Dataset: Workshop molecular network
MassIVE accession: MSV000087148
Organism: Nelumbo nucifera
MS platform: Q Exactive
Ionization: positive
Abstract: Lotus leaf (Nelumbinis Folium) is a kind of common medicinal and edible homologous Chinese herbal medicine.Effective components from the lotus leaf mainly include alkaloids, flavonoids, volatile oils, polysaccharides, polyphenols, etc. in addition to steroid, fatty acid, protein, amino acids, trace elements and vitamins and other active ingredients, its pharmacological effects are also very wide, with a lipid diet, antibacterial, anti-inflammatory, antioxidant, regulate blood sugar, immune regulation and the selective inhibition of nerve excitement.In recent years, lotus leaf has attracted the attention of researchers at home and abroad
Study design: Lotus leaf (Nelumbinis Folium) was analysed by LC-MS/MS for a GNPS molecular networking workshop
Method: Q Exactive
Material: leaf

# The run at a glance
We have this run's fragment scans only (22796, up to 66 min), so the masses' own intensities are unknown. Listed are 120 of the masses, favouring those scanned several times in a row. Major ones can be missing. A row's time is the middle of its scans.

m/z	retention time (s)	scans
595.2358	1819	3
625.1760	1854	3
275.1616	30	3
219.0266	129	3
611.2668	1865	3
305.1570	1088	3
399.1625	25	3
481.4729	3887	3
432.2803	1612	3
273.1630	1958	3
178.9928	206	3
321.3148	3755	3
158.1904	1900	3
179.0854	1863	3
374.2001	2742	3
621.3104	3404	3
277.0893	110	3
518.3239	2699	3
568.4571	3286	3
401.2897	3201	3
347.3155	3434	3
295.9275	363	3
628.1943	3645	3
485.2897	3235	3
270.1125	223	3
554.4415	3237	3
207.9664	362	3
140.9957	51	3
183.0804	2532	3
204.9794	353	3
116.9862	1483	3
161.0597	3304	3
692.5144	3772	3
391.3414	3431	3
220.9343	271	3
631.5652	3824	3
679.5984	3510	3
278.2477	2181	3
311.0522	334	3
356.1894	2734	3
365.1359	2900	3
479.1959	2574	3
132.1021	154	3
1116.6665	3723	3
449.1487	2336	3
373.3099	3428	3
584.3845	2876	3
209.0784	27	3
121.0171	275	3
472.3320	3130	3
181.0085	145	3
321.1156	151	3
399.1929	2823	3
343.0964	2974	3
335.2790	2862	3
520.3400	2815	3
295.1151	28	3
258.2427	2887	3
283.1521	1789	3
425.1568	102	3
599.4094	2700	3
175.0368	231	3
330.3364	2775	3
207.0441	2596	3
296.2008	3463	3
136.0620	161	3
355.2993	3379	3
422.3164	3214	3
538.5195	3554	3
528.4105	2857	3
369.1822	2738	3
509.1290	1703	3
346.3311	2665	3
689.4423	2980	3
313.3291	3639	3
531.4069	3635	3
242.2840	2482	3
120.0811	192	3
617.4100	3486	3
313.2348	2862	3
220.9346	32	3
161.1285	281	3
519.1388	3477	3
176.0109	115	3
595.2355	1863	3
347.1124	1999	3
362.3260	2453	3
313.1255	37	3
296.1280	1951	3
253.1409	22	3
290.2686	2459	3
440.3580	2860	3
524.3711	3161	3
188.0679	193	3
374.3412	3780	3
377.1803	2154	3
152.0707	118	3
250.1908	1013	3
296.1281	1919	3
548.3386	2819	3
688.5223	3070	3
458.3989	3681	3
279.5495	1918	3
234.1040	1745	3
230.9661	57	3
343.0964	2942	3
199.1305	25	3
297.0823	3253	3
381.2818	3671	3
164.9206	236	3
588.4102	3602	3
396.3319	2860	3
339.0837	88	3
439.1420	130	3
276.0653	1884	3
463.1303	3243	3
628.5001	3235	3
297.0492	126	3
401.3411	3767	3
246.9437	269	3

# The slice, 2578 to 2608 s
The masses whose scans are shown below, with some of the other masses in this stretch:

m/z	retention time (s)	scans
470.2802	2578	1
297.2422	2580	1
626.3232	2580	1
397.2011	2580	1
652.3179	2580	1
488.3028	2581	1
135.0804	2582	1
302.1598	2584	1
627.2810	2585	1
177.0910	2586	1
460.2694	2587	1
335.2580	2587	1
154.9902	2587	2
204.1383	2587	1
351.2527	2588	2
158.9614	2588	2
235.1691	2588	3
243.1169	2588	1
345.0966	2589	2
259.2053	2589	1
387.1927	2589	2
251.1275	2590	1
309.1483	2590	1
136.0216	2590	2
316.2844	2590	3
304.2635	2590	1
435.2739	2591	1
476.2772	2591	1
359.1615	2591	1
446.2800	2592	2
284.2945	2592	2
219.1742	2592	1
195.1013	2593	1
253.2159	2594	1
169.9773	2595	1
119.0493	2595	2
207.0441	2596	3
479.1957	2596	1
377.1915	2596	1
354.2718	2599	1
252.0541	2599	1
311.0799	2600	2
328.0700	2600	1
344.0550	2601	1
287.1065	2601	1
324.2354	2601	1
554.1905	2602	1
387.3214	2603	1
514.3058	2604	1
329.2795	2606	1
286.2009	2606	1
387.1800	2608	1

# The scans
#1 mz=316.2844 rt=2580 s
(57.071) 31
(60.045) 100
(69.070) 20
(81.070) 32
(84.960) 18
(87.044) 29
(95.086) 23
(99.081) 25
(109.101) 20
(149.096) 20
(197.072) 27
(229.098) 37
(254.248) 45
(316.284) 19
C18H38NO3+; most likely C18H37NO3 as [M+H]+. No structure assigned.

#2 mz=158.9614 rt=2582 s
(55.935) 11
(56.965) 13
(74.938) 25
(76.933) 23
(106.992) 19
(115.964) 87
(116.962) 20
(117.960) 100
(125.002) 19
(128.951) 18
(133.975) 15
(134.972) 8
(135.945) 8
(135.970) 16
Likely salt cluster ion.

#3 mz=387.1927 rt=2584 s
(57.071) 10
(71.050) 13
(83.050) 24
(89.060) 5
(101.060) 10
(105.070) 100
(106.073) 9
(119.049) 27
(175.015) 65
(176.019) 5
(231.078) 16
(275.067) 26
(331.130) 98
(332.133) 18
Losses from the precursor: C4H8 to 331.130. Tentative composition C21H27N2O5+. A better scan would help confirm this.

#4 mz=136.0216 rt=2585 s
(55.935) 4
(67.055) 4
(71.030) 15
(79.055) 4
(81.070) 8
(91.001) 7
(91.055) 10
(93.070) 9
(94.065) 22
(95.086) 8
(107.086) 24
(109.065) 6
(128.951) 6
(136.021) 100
Tentative composition C7H6NS+. This spectrum alone may not be enough to confirm it.

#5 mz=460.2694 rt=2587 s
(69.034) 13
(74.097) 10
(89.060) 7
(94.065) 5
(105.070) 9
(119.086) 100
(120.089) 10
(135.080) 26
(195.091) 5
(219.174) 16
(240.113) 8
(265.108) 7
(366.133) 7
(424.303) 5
Low-mass fragments fit 135.080 C9H11O+, 119.086 C9H11+, 105.070 C8H9+, 74.097 C4H12N+, 69.034 C4H5O+. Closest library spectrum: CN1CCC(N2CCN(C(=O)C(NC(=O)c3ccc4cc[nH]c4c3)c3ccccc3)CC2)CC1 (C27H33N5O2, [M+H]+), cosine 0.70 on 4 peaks; too weak to name it.

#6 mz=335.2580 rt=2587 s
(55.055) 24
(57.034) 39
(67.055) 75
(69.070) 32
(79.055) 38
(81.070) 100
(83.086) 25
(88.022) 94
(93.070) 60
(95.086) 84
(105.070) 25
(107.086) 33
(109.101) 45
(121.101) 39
A weak lead: MG 18:3, C21H36O4, [M+H-H2O]+.

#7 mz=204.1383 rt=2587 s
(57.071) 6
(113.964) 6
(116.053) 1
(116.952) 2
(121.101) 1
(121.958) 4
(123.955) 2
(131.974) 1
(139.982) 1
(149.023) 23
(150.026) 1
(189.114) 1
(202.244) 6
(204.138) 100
Fragment formulas: 121.101 C9H13+, 57.071 C4H9+. Tentative composition C13H18NO+.

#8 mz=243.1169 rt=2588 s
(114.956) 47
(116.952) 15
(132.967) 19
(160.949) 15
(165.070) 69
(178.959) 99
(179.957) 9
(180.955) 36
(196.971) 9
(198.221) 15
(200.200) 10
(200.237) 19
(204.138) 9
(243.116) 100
Losses from the precursor: C6H6 to 165.070. Tentative composition C19H15+. This spectrum alone may not be enough to confirm it. Some main peaks are unassigned, so the spectrum may be mixed.

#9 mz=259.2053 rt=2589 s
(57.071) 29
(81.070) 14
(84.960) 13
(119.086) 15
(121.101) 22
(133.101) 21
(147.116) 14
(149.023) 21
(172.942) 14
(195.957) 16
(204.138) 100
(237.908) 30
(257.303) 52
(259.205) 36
The ion is C18H27O+. Some main peaks are unassigned, so the spectrum may be mixed.

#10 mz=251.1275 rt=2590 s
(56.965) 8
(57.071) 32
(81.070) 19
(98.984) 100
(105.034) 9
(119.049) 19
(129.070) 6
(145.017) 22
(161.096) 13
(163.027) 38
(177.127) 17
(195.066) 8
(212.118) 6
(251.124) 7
Losses from the precursor: C2H2O3 to 177.127. Tentative composition C14H19O4+. Some main peaks are unassigned, so the spectrum may be mixed.

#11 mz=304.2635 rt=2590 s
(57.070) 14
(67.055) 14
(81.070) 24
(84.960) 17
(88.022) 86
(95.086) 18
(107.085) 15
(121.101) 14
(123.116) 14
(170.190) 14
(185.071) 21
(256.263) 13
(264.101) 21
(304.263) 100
Tentative composition C20H34NO+.

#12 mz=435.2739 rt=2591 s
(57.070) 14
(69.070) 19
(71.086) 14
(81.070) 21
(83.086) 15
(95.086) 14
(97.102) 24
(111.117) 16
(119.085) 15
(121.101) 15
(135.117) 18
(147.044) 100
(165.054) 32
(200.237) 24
Assigned ions: 165.054 C9H9O3+, 147.044 C9H7O2+, 97.102 C7H13+, 81.070 C6H9+. C25H39O6+; most likely C25H38O6 as [M+H]+. No structure assigned.

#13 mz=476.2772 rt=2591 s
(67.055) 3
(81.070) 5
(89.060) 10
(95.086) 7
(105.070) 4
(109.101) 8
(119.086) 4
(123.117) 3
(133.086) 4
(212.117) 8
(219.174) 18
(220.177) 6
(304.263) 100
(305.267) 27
[M+H]+ of C23H42NO7P; a weak lead is GP-NAE 18:3, CCC=CCC=CCC=CCCCCCCCC(=O)NCCOP(=O)(O)OCC(O)CO or something close to it. Likely class: Glycerophospholipids.

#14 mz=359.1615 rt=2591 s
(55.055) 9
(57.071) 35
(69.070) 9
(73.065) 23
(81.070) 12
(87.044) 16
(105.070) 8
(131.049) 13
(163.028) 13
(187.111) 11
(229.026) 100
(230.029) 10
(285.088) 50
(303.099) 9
Low-mass fragments fit 131.049 C9H7O+, 87.044 C4H7O2+, 81.070 C6H9+, 73.065 C4H9O+, 69.070 C5H9+.

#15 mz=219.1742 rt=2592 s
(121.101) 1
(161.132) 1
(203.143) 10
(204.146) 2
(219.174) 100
The ion is C15H23O+. Possibly formed in the source.

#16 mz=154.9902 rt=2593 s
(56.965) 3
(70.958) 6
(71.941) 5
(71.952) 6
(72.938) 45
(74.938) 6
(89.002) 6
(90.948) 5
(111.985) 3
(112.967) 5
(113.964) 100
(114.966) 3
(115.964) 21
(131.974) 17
Likely inorganic or metal-containing ion.

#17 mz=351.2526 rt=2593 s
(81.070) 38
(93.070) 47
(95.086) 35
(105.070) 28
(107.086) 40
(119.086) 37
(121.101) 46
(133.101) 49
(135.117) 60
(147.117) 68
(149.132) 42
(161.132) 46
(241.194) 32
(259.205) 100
C21H35O4+; most likely C21H34O4 as [M+H]+. No structure assigned.

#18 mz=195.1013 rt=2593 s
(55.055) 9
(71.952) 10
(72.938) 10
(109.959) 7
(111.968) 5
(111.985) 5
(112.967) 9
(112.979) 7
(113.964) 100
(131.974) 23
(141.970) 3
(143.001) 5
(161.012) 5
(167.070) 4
Tentative composition C11H15O3+. This spectrum alone may not be enough to confirm it. Some main peaks are unassigned, so the spectrum may be mixed.

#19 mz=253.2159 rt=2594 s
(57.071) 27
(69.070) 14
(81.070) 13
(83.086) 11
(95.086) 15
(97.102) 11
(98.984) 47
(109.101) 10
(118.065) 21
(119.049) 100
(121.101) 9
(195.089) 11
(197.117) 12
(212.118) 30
C16H29O2+; most likely C16H28O2 as [M+H]+. No structure assigned.

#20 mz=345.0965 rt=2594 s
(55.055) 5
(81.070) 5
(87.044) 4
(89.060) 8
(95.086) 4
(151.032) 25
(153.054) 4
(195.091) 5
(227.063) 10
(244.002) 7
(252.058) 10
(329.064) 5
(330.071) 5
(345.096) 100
Low-mass fragments fit 95.086 C7H11+, 89.060 C4H9O2+, 87.044 C4H7O2+, 81.070 C6H9+, 55.055 C4H7+. Possible markers: 89.060 (polyethylene glycol unit).

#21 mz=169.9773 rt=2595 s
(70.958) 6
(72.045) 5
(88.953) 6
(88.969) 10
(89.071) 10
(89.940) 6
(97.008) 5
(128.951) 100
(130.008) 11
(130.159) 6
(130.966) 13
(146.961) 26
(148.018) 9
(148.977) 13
Likely inorganic or metal-containing ion.

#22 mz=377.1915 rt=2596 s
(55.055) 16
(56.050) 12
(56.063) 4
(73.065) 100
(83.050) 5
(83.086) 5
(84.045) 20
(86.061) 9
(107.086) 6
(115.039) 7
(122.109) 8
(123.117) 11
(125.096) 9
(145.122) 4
Low-mass fragments fit 125.096 C8H13O+, 123.117 C9H15+, 86.061 C4H8NO+, 84.045 C4H6NO+, 73.065 C4H9O+. Possible markers: 84.045 (glutamate or glutamine fragment). Ranked ion formulas (unconfirmed): C16H29N2O8+ 0.43.

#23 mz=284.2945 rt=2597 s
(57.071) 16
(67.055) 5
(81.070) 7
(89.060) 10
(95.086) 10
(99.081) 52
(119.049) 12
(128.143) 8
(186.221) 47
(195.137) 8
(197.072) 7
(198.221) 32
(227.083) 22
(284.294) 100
C18H38NO+; most likely C18H37NO as [M+H]+. No structure assigned.

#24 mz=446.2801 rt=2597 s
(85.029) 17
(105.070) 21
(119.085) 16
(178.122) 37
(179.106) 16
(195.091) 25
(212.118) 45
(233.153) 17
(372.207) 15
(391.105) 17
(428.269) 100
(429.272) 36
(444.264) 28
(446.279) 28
The ion is C28H36N3O2+.

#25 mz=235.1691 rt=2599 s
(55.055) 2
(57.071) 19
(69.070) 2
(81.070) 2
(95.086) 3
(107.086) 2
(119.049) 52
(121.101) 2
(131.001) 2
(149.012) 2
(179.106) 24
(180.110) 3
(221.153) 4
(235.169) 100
C15H23O2+; most likely C15H22O2 as [M+H]+. No structure assigned.

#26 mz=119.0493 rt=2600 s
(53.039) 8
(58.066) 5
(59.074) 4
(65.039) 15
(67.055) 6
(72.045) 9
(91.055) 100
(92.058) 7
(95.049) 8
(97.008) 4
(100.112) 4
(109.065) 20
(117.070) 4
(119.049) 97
Fragment formulas: 91.055 C7H7+, 65.039 C5H5+, 53.039 C4H5+. The ion is C8H7O+.

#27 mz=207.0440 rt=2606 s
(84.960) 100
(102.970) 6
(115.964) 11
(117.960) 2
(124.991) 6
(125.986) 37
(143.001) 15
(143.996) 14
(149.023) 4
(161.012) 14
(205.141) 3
Likely inorganic or metal-containing ion.

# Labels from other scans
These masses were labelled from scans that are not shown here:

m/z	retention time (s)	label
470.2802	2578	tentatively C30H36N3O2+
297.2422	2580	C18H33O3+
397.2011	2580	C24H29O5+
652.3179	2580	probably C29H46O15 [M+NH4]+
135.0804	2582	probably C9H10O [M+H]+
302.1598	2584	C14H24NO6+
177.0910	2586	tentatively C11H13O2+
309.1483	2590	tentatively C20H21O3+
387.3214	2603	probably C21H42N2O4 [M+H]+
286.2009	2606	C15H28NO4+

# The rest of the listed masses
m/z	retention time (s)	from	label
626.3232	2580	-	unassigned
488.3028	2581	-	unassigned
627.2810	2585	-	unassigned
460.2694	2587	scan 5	unassigned
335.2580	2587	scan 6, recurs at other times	tentatively MG 18:3, C21H36O4 [M+H-H2O]+ (perhaps background, or a peak's tail)
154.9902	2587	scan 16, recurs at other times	probably an inorganic or metal-containing ion (perhaps background, or a peak's tail)
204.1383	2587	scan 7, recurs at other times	tentatively C13H18NO+ (perhaps background, or a peak's tail)
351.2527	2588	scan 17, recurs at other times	probably C21H34O4 [M+H]+ (perhaps background, or a peak's tail)
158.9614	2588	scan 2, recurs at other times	probably a salt cluster ion (perhaps background, or a peak's tail)
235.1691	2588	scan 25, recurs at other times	probably C15H22O2 [M+H]+ (perhaps background, or a peak's tail)
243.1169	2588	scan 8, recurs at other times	tentatively C19H15+ (the spectrum may be mixed) (perhaps background, or a peak's tail)
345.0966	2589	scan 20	unassigned
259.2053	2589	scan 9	probably C18H27O+ (the spectrum may be mixed)
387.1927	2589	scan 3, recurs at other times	tentatively C21H27N2O5+ (perhaps background, or a peak's tail)
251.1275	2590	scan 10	tentatively C14H19O4+ (the spectrum may be mixed)
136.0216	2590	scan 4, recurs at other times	tentatively C7H6NS+ (perhaps background, or a peak's tail)
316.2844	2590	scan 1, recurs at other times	probably C18H37NO3 [M+H]+ (perhaps background, or a peak's tail)
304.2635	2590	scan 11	tentatively C20H34NO+
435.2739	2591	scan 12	probably C25H38O6 [M+H]+
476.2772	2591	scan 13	tentatively GP-NAE 18:3 or an isomer, C23H42NO7P [M+H]+
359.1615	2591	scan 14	unassigned
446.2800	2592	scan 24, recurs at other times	C28H36N3O2+ (perhaps background, or a peak's tail)
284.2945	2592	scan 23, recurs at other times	probably C18H37NO [M+H]+ (perhaps background, or a peak's tail)
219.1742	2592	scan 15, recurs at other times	C15H23O+ (perhaps background, or a peak's tail)
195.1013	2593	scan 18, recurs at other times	tentatively C11H15O3+ (the spectrum may be mixed) (perhaps background, or a peak's tail)
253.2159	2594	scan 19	probably C16H28O2 [M+H]+
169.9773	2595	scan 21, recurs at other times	probably an inorganic or metal-containing ion (perhaps background, or a peak's tail)
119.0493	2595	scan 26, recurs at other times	C8H7O+ (perhaps background, or a peak's tail)
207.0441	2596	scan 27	probably an inorganic or metal-containing ion
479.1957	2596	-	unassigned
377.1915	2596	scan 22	unassigned
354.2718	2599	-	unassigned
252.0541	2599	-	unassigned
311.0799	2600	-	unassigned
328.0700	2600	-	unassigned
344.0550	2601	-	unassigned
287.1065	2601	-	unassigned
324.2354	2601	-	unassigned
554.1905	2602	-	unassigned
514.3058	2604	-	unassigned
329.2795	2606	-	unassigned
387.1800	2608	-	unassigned